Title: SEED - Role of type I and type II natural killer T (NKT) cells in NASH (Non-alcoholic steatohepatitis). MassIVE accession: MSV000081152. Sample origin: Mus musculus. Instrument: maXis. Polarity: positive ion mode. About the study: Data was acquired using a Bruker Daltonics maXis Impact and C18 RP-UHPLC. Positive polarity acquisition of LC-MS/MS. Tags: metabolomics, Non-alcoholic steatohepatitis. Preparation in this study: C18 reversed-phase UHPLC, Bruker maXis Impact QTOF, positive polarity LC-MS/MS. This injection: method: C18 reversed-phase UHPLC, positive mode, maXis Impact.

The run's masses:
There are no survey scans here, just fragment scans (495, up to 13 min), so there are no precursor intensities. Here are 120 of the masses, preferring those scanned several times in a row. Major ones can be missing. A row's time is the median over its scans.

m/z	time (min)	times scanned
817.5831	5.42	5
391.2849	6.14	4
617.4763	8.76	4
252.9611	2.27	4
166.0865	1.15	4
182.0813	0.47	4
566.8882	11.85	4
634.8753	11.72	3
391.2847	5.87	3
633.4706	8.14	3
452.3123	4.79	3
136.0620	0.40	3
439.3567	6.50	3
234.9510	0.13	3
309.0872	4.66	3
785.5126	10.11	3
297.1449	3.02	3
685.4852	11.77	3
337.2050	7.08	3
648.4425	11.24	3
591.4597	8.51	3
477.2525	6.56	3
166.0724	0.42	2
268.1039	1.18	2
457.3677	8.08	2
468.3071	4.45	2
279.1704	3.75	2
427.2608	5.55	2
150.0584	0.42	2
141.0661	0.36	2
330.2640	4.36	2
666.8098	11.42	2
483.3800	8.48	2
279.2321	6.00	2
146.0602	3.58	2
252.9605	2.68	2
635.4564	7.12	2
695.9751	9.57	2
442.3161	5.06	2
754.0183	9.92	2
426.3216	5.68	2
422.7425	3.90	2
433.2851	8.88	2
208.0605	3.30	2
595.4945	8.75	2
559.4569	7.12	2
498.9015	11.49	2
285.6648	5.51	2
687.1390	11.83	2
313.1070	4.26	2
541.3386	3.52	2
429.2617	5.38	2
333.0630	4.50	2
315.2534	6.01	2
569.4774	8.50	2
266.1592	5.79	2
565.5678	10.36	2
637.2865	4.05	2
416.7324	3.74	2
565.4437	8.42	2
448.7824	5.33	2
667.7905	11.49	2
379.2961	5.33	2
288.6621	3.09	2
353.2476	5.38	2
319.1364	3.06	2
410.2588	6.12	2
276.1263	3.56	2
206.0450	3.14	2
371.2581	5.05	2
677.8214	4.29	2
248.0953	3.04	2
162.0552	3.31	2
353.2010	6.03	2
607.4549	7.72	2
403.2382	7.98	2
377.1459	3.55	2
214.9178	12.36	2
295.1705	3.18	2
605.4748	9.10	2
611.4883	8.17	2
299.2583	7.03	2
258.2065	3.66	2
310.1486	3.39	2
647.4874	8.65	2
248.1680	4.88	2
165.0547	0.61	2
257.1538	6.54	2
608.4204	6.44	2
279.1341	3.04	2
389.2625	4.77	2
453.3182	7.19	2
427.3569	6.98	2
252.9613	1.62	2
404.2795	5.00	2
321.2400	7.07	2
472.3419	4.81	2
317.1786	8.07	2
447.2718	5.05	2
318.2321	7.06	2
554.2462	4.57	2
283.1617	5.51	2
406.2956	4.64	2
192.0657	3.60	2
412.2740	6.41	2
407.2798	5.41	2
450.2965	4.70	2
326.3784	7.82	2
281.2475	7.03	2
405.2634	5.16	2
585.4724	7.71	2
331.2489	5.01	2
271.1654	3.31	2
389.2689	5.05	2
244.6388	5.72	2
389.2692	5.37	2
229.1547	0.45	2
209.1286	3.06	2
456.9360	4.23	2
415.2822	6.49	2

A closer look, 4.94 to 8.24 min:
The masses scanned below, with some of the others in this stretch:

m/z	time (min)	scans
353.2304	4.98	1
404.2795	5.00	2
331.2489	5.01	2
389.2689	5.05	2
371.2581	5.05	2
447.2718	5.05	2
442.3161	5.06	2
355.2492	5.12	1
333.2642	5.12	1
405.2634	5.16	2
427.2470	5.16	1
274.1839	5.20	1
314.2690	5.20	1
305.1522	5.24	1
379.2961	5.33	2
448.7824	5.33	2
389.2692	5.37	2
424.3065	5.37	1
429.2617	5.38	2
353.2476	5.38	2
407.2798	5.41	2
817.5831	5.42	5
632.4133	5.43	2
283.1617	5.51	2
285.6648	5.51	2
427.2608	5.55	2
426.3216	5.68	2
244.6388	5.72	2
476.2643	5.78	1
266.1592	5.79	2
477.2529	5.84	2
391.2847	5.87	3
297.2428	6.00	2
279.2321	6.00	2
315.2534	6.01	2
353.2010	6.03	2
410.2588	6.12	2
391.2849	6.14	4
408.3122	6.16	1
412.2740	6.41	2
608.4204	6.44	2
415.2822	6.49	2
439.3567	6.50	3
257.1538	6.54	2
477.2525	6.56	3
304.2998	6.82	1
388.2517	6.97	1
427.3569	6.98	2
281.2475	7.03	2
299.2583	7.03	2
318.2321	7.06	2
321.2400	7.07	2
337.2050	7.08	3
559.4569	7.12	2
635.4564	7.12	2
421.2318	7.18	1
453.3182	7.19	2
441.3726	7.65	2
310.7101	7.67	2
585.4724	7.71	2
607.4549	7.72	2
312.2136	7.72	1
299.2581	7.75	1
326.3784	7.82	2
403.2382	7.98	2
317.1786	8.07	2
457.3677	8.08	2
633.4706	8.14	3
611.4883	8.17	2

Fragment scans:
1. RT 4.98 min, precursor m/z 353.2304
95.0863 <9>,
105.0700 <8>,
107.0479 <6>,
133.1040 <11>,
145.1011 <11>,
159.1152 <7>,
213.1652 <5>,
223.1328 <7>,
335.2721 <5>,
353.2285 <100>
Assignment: Best ion formula, uncertain: C18H34NaO5+. Another ion of the same compound would help confirm this. Confidence 0.68.
Peak formulas, by exact mass: m/z 95.0863 C7H11+ | m/z 105.0700 C8H9+ | m/z 145.1011 C11H13+ | m/z 353.2285 precursor

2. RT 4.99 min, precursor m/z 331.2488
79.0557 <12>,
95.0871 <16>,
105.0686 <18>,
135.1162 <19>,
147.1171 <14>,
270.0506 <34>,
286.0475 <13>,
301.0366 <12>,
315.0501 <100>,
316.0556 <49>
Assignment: Best ion formula, uncertain: C18H35O5+. A better scan would help confirm this. Some main peaks are unassigned, so the spectrum may be mixed.

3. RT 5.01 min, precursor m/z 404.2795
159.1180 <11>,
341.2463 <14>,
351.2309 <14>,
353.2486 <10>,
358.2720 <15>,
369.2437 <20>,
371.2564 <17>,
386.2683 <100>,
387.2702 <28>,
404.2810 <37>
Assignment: Best ion formula, uncertain: C24H38NO4+. Another ion of the same compound would help confirm this. Confidence 0.54.
Peak formulas, by exact mass: m/z 159.1180 C12H15+ | m/z 351.2309 C24H31O2+ (loss of 2 H2O + NH3) | m/z 369.2437 C24H33O3+ (loss of H2O + NH3) | m/z 386.2683 C24H36NO3+ (loss of H2O) | m/z 404.2810 precursor

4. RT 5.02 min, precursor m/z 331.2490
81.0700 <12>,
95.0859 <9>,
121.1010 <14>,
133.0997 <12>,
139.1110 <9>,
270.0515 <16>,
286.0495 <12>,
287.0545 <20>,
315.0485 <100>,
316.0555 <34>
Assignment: Best ion formula, uncertain: C18H35O5+. A better scan would help confirm this. Some main peaks are unassigned, so the spectrum may be mixed.

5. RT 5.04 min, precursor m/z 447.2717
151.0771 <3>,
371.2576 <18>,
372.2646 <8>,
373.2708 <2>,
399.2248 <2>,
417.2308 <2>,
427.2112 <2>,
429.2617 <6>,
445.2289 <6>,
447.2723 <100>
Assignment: Likely formula C24H40O6 ([M+Na]+, ion C24H40NaO6+). Confidence 0.78.
Peak formulas, by exact mass: m/z 372.2646 C22H37NaO3+• | m/z 429.2617 C24H38NaO5+ (loss of H2O) | m/z 447.2723 precursor

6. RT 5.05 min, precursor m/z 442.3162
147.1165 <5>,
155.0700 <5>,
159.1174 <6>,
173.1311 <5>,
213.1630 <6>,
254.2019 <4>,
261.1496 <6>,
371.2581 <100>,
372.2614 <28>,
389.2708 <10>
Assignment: Comes out with scan 5, and together they fit one molecule, C24H40O6, as [M+Na]+ there and [M+NH4]+ here. [M+NH4]+ of C24H40O6; a weak lead is alpha-Phocaecholic acid, CC(CC(O)C(=O)O)C1CCC2C3C(O)CC4CC(O)CCC4(C)C3CC(O)C12C or something close to it. Confidence 0.51.
Peak formulas, by exact mass: m/z 147.1165 C11H15+ | m/z 155.0700 C8H11O3+ | m/z 159.1174 C12H15+ | m/z 371.2581 C24H35O3+ | m/z 389.2708 C24H37O4+ (loss of 2 H2O + NH3)
Ranked candidates for C24H40O6 [M+NH4]+: 29% alpha-Phocaecholic acid, CC(CC(O)C(=O)O)C1CCC2C3C(O)CC4CC(O)CCC4(C)C3CC(O)C12C | 11% CC(CC(O)C(=O)O)C1CC(O)C2C3C(O)CC4CC(O)CCC4(C)C3CCC12C | 8% 1b,3a,7b-Trihydroxy-5b-cholanoic acid, CC12CCC3C(C(O)CC4CC(O)CC(O)C43C)C1CCC2C(O)CCCC(=O)O | 4% CC(CCC(=O)O)C1CCC2C3C(O)CC4CC(O)CCC4(CO)C3CC(O)C12C | 3% CC(CCC(=O)O)C1(O)CCC2C3C(O)CC4CC(O)CCC4(C)C3CC(O)C21C | 45% not listed

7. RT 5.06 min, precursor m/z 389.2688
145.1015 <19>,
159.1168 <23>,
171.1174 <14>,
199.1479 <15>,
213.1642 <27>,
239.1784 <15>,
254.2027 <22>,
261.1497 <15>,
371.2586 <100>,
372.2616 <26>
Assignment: Appears at about the same time as scan 6, and together they fit one molecule, C24H40O6, as [M+NH4]+ there and [M+H-2H2O]+ here. That would make the ion C24H37O4+.
Peak formulas, by exact mass: m/z 145.1015 C11H13+ | m/z 159.1168 C12H15+ | m/z 171.1174 C13H15+ | m/z 199.1479 C15H19+ (loss of C9H18O4) | m/z 213.1642 C16H21+ (loss of C8H16O4) | m/z 254.2027 C19H26+• | m/z 261.1497 C16H21O3+ (loss of C8H16O) | m/z 371.2586 C24H35O3+ (loss of H2O)

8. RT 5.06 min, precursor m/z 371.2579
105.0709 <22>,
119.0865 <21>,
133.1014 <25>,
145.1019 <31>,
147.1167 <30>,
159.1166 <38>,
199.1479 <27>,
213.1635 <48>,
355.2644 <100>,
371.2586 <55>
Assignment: The ion is C24H35O3+. Confidence 1.00. Likely class: Steroids and steroid derivatives.
Peak formulas, by exact mass: m/z 105.0709 C8H9+ | m/z 119.0865 C9H11+ | m/z 133.1014 C10H13+ | m/z 145.1019 C11H13+ | m/z 147.1167 C11H15+ | m/z 159.1166 C12H15+ | m/z 199.1479 C15H19+ (loss of C9H16O3) | m/z 213.1635 C16H21+ (loss of C8H14O3) | m/z 371.2586 precursor

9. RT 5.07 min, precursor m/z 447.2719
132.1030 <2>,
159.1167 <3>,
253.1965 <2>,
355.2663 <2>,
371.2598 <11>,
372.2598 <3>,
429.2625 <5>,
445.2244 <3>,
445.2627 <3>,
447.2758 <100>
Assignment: Appears at about the same time as scan 6, and together they fit one molecule, C24H40O6, as [M+NH4]+ there and [M+Na]+ here. Going by this scan only: Neutral losses: H2O to 429.2625. Fragments with one fitting formula: 159.1167 C12H15+. No confident formula. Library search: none.

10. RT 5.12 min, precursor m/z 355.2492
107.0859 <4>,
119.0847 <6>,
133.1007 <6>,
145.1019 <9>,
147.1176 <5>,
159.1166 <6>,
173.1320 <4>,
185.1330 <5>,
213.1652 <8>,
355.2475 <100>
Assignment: Best ion formula, uncertain: C20H35O5+. A better scan would help confirm this. Confidence 0.71.
Peak formulas, by exact mass: m/z 107.0859 C8H11+ | m/z 119.0847 C9H11+ | m/z 133.1007 C10H13+ | m/z 145.1019 C11H13+ | m/z 147.1176 C11H15+ | m/z 159.1166 C12H15+ | m/z 173.1320 C13H17+ | m/z 185.1330 C14H17+ | m/z 355.2475 precursor

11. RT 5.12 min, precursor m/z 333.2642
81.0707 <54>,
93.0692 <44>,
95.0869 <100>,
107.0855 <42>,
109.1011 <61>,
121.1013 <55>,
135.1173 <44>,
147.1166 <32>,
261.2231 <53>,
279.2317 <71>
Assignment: Likely formula C18H36O5 ([M+H]+, ion C18H37O5+). Confidence 0.98. Likely class: Fatty Acyls.
Peak formulas, by exact mass: m/z 81.0707 C6H9+ | m/z 93.0692 C7H9+ | m/z 107.0855 C8H11+ | m/z 109.1011 C8H13+ | m/z 121.1013 C9H13+ | m/z 135.1173 C10H15+ | m/z 147.1166 C11H15+ | m/z 279.2317 C18H31O2+ (loss of 3 H2O)

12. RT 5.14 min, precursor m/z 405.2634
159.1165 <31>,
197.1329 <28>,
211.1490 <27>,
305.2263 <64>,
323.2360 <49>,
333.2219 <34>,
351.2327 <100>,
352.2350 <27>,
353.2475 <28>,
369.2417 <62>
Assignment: 3a-7,12-diketo-cholanic-acid, C24H36O5, [M+H]+, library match (level 2). SMILES CC(CCC(=O)O)C1CCC2C3C(=O)CC4CC(O)CCC4(C)C3CC(=O)C12C.
Peak formulas, by exact mass: m/z 159.1165 C12H15+ | m/z 197.1329 C15H17+ | m/z 211.1490 C16H19+ (loss of C8H18O5) | m/z 305.2263 C23H29+ | m/z 333.2219 C24H29O+ | m/z 351.2327 C24H31O2+ (loss of 3 H2O) | m/z 369.2417 C24H33O3+ (loss of 2 H2O)

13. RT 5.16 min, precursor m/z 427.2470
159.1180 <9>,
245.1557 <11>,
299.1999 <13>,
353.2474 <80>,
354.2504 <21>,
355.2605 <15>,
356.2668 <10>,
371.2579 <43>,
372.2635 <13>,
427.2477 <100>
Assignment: Elutes with scan 12, and together they fit one molecule, C24H36O5, as [M+H]+ there and [M+Na]+ here. Likely 3a-7,12-diketo-cholanic-acid, CC(CCC(=O)O)C1CCC2C3C(=O)CC4CC(O)CCC4(C)C3CC(=O)C12C or a close isomer (C24H36O5, [M+Na]+). Another ion of the same compound would help confirm this. Confidence 0.78.
Peak formulas, by exact mass: m/z 159.1180 C12H15+ | m/z 299.1999 C20H27O2+ (loss of C4H9NaO3) | m/z 353.2474 C24H33O2+ | m/z 355.2605 C22H36NaO2+ (loss of C2O3) | m/z 427.2477 precursor

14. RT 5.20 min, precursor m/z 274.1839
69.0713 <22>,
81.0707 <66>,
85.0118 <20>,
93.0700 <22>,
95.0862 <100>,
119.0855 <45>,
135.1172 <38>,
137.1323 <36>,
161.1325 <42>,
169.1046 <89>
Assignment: Best ion formula, uncertain: C14H28NO2S+. Confidence 0.76.
Peak formulas, by exact mass: m/z 81.0707 C6H9+ (loss of C8H19NO2S) | m/z 93.0700 C7H9+ | m/z 95.0862 C7H11+ (loss of C7H17NO2S) | m/z 119.0855 C9H11+ | m/z 135.1172 C10H15+ | m/z 137.1323 C10H17+ (loss of C4H11NO2S) | m/z 161.1325 C12H17+ | m/z 169.1046 C10H17S+ (loss of C4H11NO2)

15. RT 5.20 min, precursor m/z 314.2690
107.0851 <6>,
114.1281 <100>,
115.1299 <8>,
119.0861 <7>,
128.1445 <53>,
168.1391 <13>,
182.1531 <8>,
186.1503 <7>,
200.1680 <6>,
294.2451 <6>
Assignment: The ion is C18H36NO3+. A better scan would help confirm this. Confidence 0.95.
Peak formulas, by exact mass: m/z 107.0851 C8H11+ | m/z 114.1281 C7H16N+ | m/z 119.0861 C9H11+ | m/z 128.1445 C8H18N+ (loss of C10H18O3) | m/z 168.1391 C10H18NO+ (loss of C8H18O2)

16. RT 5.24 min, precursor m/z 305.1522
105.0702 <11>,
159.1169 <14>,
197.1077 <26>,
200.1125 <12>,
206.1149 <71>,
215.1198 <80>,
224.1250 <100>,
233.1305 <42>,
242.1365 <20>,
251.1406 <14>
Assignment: Fragments with one fitting formula: 159.1169 C12H15+, 105.0702 C8H9+. No confident formula. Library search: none.

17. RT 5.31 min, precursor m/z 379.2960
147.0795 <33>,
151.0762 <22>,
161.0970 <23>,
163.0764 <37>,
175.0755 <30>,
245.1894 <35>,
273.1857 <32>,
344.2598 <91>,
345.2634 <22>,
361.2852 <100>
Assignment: Likely formula C22H38N2O3 ([M+H]+, ion C22H39N2O3+). Confidence 0.77.
Peak formulas, by exact mass: m/z 151.0762 C9H11O2+ | m/z 161.0970 C11H13O+ | m/z 163.0764 C10H11O2+ | m/z 175.0755 C11H11O2+ | m/z 245.1894 C17H25O+ (loss of C5H14N2O2) | m/z 344.2598 C22H34NO2+ (loss of H2O + NH3) | m/z 361.2852 C22H37N2O2+ (loss of H2O)

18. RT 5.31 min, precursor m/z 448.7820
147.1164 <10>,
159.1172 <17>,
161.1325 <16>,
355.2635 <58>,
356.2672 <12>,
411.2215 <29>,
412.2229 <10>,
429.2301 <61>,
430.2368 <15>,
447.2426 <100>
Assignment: Fragments with one fitting formula: 161.1325 C12H17+, 159.1172 C12H15+, 147.1164 C11H15+. No confident formula. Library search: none.

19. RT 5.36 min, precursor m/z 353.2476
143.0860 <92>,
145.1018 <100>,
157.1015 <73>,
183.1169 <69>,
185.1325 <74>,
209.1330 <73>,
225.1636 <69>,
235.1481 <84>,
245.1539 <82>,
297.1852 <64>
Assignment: The ion is C24H33O2+. May be an in-source fragment. Confidence 1.00.
Peak formulas, by exact mass: m/z 143.0860 C11H11+ | m/z 145.1018 C11H13+ | m/z 157.1015 C12H13+ (loss of C12H20O2) | m/z 183.1169 C14H15+ (loss of C10H18O2) | m/z 185.1325 C14H17+ (loss of C10H16O2) | m/z 209.1330 C16H17+ (loss of C8H16O2) | m/z 225.1636 C17H21+ (loss of C7H12O2) | m/z 235.1481 C18H19+ (loss of C6H14O2) | m/z 245.1539 C16H21O2+ (loss of C8H12) | m/z 297.1852 C20H25O2+ (loss of C4H8)

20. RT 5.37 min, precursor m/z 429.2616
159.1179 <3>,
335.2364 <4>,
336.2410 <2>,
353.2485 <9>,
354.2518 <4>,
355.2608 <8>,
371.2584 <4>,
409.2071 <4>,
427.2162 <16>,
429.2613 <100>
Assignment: Likely formula C24H38O5 ([M+Na]+, ion C24H38NaO5+). Confidence 0.95.
Peak formulas, by exact mass: m/z 159.1179 C12H15+ | m/z 353.2485 C24H33O2+ | m/z 355.2608 C22H36NaO2+ (loss of C2H2O3) | m/z 371.2584 C24H35O3+ | m/z 429.2613 precursor
Ranked candidates for C24H38O5 [M+Na]+: 6% CC(CCC(=O)O)C1CCC2C3C(=O)C(O)C4CC(O)CCC4(C)C3CCC12C | 5% CC(CCC(=O)O)C1CCC2C3C(=CC(O)C12C)C1(C)CCC(O)CC1CC3O | 89% not listed

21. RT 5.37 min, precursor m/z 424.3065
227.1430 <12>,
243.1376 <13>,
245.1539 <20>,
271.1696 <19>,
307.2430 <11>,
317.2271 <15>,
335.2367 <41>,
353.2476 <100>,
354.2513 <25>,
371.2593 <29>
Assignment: Comes out with scan 20, and the two masses fit one molecule, C24H38O5, as [M+Na]+ there and [M+NH4]+ here. [M+NH4]+ of C24H38O5; best candidate, uncertain: 7-Ketodeoxycholic acid, CC(CCC(=O)O)C1CCC2C3C(=O)CC4CC(O)CCC4(C)C3CC(O)C12C. Confidence 0.65. Likely class: Steroids and steroid derivatives.
Peak formulas, by exact mass: m/z 227.1430 C16H19O+ | m/z 307.2430 C23H31+ | m/z 335.2367 C24H31O+ | m/z 353.2476 C24H33O2+ | m/z 371.2593 C24H35O3+ (loss of 2 H2O + NH3)
Ranked candidates for C24H38O5 [M+NH4]+: 65% 7-Ketodeoxycholic acid, CC(CCC(=O)O)C1CCC2C3C(=O)CC4CC(O)CCC4(C)C3CC(O)C12C | 35% not listed

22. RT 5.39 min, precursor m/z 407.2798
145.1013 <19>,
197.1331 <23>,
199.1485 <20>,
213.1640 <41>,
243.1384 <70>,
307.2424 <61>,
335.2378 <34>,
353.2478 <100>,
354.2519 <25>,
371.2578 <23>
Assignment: Comes out with scan 21, and together they fit one molecule, C24H38O5, as [M+NH4]+ there and [M+H]+ here. Without that clue: [M+H]+, C24H38O5, CC(CCC(=O)O)C1CCC2C3C(O)CC4CC(O)CCC4(C)C3CC(=O)C12C, 3-alpha-7-beta-12-keto [level 2].
Peak formulas, by exact mass: m/z 145.1013 C11H13+ | m/z 197.1331 C15H17+ | m/z 199.1485 C15H19+ | m/z 213.1640 C16H21+ (loss of C8H18O5) | m/z 307.2424 C23H31+ | m/z 335.2378 C24H31O+ | m/z 353.2478 C24H33O2+ (loss of 3 H2O) | m/z 371.2578 C24H35O3+ (loss of 2 H2O)

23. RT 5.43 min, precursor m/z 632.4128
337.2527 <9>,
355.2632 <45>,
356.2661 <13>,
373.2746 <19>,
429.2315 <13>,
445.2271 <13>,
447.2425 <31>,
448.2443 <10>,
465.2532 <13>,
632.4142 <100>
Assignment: No confident formula. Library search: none.

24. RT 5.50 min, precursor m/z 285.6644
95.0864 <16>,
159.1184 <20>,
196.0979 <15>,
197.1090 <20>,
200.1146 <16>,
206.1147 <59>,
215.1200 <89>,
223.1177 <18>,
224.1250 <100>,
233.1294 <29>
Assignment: No confident formula. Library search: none.

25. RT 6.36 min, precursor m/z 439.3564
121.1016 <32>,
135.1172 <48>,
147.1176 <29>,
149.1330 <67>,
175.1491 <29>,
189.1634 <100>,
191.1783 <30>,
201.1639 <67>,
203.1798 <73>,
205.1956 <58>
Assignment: The ion is C30H47O2+. Confidence 0.99. Likely class: Prenol lipids.
Peak formulas, by exact mass: m/z 121.1016 C9H13+ | m/z 135.1172 C10H15+ | m/z 147.1176 C11H15+ | m/z 149.1330 C11H17+ | m/z 175.1491 C13H19+ | m/z 189.1634 C14H21+ | m/z 201.1639 C15H21+ | m/z 203.1798 C15H23+ | m/z 205.1956 C15H25+

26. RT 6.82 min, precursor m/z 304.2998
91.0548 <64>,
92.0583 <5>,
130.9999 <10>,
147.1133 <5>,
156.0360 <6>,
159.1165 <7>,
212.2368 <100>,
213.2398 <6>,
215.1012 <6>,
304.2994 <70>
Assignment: Benzododecinium, CCCCCCCCCCCC[N+](C)(C)Cc1ccccc1 or a close isomer (C21H38N, [M]+). Confidence 0.95. Likely class: Benzene and substituted derivatives.
Peak formulas, by exact mass: m/z 91.0548 C7H7+ | m/z 159.1165 C12H15+ | m/z 212.2368 C14H30N+ (loss of C7H8) | m/z 304.2994 precursor

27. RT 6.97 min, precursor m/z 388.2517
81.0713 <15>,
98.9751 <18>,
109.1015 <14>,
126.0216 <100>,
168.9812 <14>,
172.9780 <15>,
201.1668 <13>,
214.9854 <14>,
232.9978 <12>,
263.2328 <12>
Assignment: Tentatively the lipid FA 18:2 amide of taurine (C20H37NO4S, [M+H]+). Confidence 0.66.
Peak formulas, by exact mass: m/z 98.9751 H3O4S+ | m/z 109.1015 C8H13+ | m/z 126.0216 C2H8NO3S+ | m/z 201.1668 C12H25S+ (loss of C8H13NO4)

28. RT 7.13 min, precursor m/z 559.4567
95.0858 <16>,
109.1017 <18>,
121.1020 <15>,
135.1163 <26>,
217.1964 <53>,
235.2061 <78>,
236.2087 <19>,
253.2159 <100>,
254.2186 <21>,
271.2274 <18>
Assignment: Likely formula C32H62O7 ([M+H]+, ion C32H63O7+). Confidence 0.91.
Peak formulas, by exact mass: m/z 95.0858 C7H11+ | m/z 109.1017 C8H13+ | m/z 121.1020 C9H13+ | m/z 135.1163 C10H15+ | m/z 217.1964 C16H25+ | m/z 235.2061 C16H27O+ | m/z 253.2159 C16H29O2+ | m/z 271.2274 C16H31O3+
Ranked candidates for C32H62O7 [M+H]+: 17% O=C(O)CCCCCCCCC(O)CCCCCCOC(=O)CCCCCCCCC(O)CCCCCCO | 6% O=C(O)CCCCCCCCC(CCCCCCO)OC(=O)CCCCCCCCC(O)CCCCCCO | 77% not listed

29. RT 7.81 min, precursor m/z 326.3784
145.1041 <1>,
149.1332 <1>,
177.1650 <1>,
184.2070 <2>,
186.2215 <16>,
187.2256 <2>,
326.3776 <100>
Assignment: Didecyl-dimethylammonium, CCCCCCCCCC[N+](C)(C)CCCCCCCCCC or a close isomer (C22H48N, [M]+). Confidence 0.96.
Peak formulas, by exact mass: m/z 184.2070 C12H26N+ (loss of C10H22) | m/z 186.2215 C12H28N+ (loss of C10H20) | m/z 326.3776 precursor

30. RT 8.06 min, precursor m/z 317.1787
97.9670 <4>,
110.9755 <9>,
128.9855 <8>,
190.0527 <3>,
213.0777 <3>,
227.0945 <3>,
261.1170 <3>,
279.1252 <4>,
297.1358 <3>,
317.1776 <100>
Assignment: Reads as calcium adduct ion (CaC15H32NOCl+). Confidence 0.59.

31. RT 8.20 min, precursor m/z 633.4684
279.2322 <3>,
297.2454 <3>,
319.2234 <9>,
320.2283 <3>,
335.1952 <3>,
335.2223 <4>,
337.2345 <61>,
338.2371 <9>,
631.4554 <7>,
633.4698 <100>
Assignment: Best ion formula, uncertain: C36H66NaO7+. Confidence 0.71.
Peak formulas, by exact mass: m/z 279.2322 C18H31O2+ | m/z 335.2223 C20H31O4+ | m/z 337.2345 C18H34NaO4+ | m/z 633.4698 precursor
Ranked candidates for C36H66O7 [M+Na]+: 6% CCCCCC=CCC(O)C(O)CCCCCCCC(=O)OC(CCCCCCCC(=O)O)C(O)CC=CCCCCC (in silico) | 3% CCCCCC=CCC(O)C(O)CCCCCCCC(=O)OC(CC=CCCCCC)C(O)CCCCCCCC(=O)O (in silico) | 3% CCCCCCC(O)CC=CCCCCCCC(O)C(=O)OC(CCCCCCC=CCC(O)CCCCCC)C(=O)O (in silico) | 88% not listed

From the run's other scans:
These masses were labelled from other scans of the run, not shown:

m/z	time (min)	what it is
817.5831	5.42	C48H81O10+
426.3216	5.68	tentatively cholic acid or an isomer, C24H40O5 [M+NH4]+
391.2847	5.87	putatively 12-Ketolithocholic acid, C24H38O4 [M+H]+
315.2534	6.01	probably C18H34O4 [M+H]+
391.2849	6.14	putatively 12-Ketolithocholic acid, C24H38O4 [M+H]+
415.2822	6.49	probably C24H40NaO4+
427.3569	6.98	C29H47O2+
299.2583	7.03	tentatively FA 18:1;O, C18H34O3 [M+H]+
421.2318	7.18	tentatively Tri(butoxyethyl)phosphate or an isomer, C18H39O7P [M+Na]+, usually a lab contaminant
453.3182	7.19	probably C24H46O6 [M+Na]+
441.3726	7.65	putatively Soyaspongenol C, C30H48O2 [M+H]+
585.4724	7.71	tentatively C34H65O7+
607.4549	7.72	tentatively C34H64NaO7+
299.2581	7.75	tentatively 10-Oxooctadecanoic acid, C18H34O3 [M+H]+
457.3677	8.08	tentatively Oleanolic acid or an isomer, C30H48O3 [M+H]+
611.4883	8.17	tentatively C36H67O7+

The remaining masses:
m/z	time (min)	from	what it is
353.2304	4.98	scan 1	tentatively C18H34NaO5+
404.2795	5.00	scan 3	tentatively C24H38NO4+
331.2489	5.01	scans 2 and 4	tentatively C18H35O5+ (the spectrum may be mixed)
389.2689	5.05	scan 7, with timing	probably [M+H-2H2O]+ of the molecule that gives 442.3161 (tentatively alpha-Phocaecholic acid or an isomer)
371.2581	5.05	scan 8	C24H35O3+
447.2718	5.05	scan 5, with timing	probably [M+Na]+ of the molecule that gives 442.3161 (tentatively alpha-Phocaecholic acid or an isomer)
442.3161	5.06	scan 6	tentatively alpha-Phocaecholic acid or an isomer, C24H40O6 [M+NH4]+
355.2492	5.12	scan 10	tentatively C20H35O5+
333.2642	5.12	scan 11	probably C18H36O5 [M+H]+
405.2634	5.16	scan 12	putatively 3a-7,12-diketo-cholanic-acid, C24H36O5 [M+H]+
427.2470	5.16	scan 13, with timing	probably [M+Na]+ of the molecule that gives 405.2634 (putatively 3a-7,12-diketo-cholanic-acid)
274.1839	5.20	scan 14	tentatively C14H28NO2S+
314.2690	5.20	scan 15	probably C18H36NO3+
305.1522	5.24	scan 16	unknown
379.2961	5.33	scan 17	probably C22H38N2O3 [M+H]+
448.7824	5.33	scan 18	unknown
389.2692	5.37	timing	probably [M+H-H2O]+ of the molecule that gives 407.2798 (putatively 3-alpha-7-beta-12-keto)
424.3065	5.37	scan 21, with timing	tentatively 7-Ketodeoxycholic acid, C24H38O5 [M+NH4]+, though it may just be [M+NH4]+ of the molecule that gives 407.2798 (putatively 3-alpha-7-beta-12-keto)
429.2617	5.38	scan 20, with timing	probably [M+Na]+ of the molecule that gives 407.2798 (putatively 3-alpha-7-beta-12-keto)
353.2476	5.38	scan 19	C24H33O2+
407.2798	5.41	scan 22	putatively 3-alpha-7-beta-12-keto, C24H38O5 [M+H]+
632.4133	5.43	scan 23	unknown
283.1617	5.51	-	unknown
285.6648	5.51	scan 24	unknown
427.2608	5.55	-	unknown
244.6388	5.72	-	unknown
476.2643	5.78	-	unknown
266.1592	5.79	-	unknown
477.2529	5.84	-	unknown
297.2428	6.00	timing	probably [M+H-H2O]+ of the molecule that gives 315.2534 (C18H34O4)
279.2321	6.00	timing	probably [M+H-2H2O]+ of the molecule that gives 315.2534 (C18H34O4)
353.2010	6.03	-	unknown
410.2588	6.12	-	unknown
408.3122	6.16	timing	probably [M+NH4]+ of the molecule that gives 391.2849 (putatively 12-Ketolithocholic acid)
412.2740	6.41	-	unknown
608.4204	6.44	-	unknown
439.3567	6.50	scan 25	C30H47O2+
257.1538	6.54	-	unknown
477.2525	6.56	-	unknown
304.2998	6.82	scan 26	Benzododecinium or an isomer, C21H38N [M]+, usually a lab contaminant
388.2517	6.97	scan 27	tentatively FA 18:2 amide of taurine, C20H37NO4S [M+H]+
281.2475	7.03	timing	probably [M+H-H2O]+ of the molecule that gives 299.2583 (tentatively FA 18:1;O)
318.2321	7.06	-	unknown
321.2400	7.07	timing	probably [M+Na]+ of the molecule that gives 299.2583 (tentatively FA 18:1;O)
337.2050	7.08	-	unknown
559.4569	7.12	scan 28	probably C32H62O7 [M+H]+
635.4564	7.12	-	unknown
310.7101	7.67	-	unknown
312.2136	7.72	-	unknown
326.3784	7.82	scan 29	Didecyl-dimethylammonium or an isomer, C22H48N [M]+, usually a lab contaminant
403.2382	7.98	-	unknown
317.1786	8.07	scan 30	probably a calcium adduct ion
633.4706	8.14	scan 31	tentatively C36H66NaO7+

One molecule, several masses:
- At 5.06 min, 3 masses probably come from one molecule, tentatively alpha-Phocaecholic acid or an isomer (C24H40O6): 442.3161 [M+NH4]+, 447.2718 [M+Na]+ and 389.2689 [M+H-2H2O]+.
- At 5.16 min, 2 masses probably come from one molecule, putatively 3a-7,12-diketo-cholanic-acid (C24H36O5): 405.2634 [M+H]+ and 427.2470 [M+Na]+.
- At 5.41 min, 3 masses probably come from one molecule, putatively 3-alpha-7-beta-12-keto (C24H38O5): 407.2798 [M+H]+, 429.2617 [M+Na]+ and 389.2692 [M+H-H2O]+.
- At 6.01 min, 3 masses probably come from one molecule, C18H34O4: 315.2534 [M+H]+, 297.2428 [M+H-H2O]+ and 279.2321 [M+H-2H2O]+.
- At 6.14 min, 2 masses probably come from one molecule, putatively 12-Ketolithocholic acid (C24H38O4): 391.2849 [M+H]+ and 408.3122 [M+NH4]+.
- At 7.03 min, 3 masses probably come from one molecule, tentatively FA 18:1;O (C18H34O3): 299.2583 [M+H]+, 321.2400 [M+Na]+ and 281.2475 [M+H-H2O]+.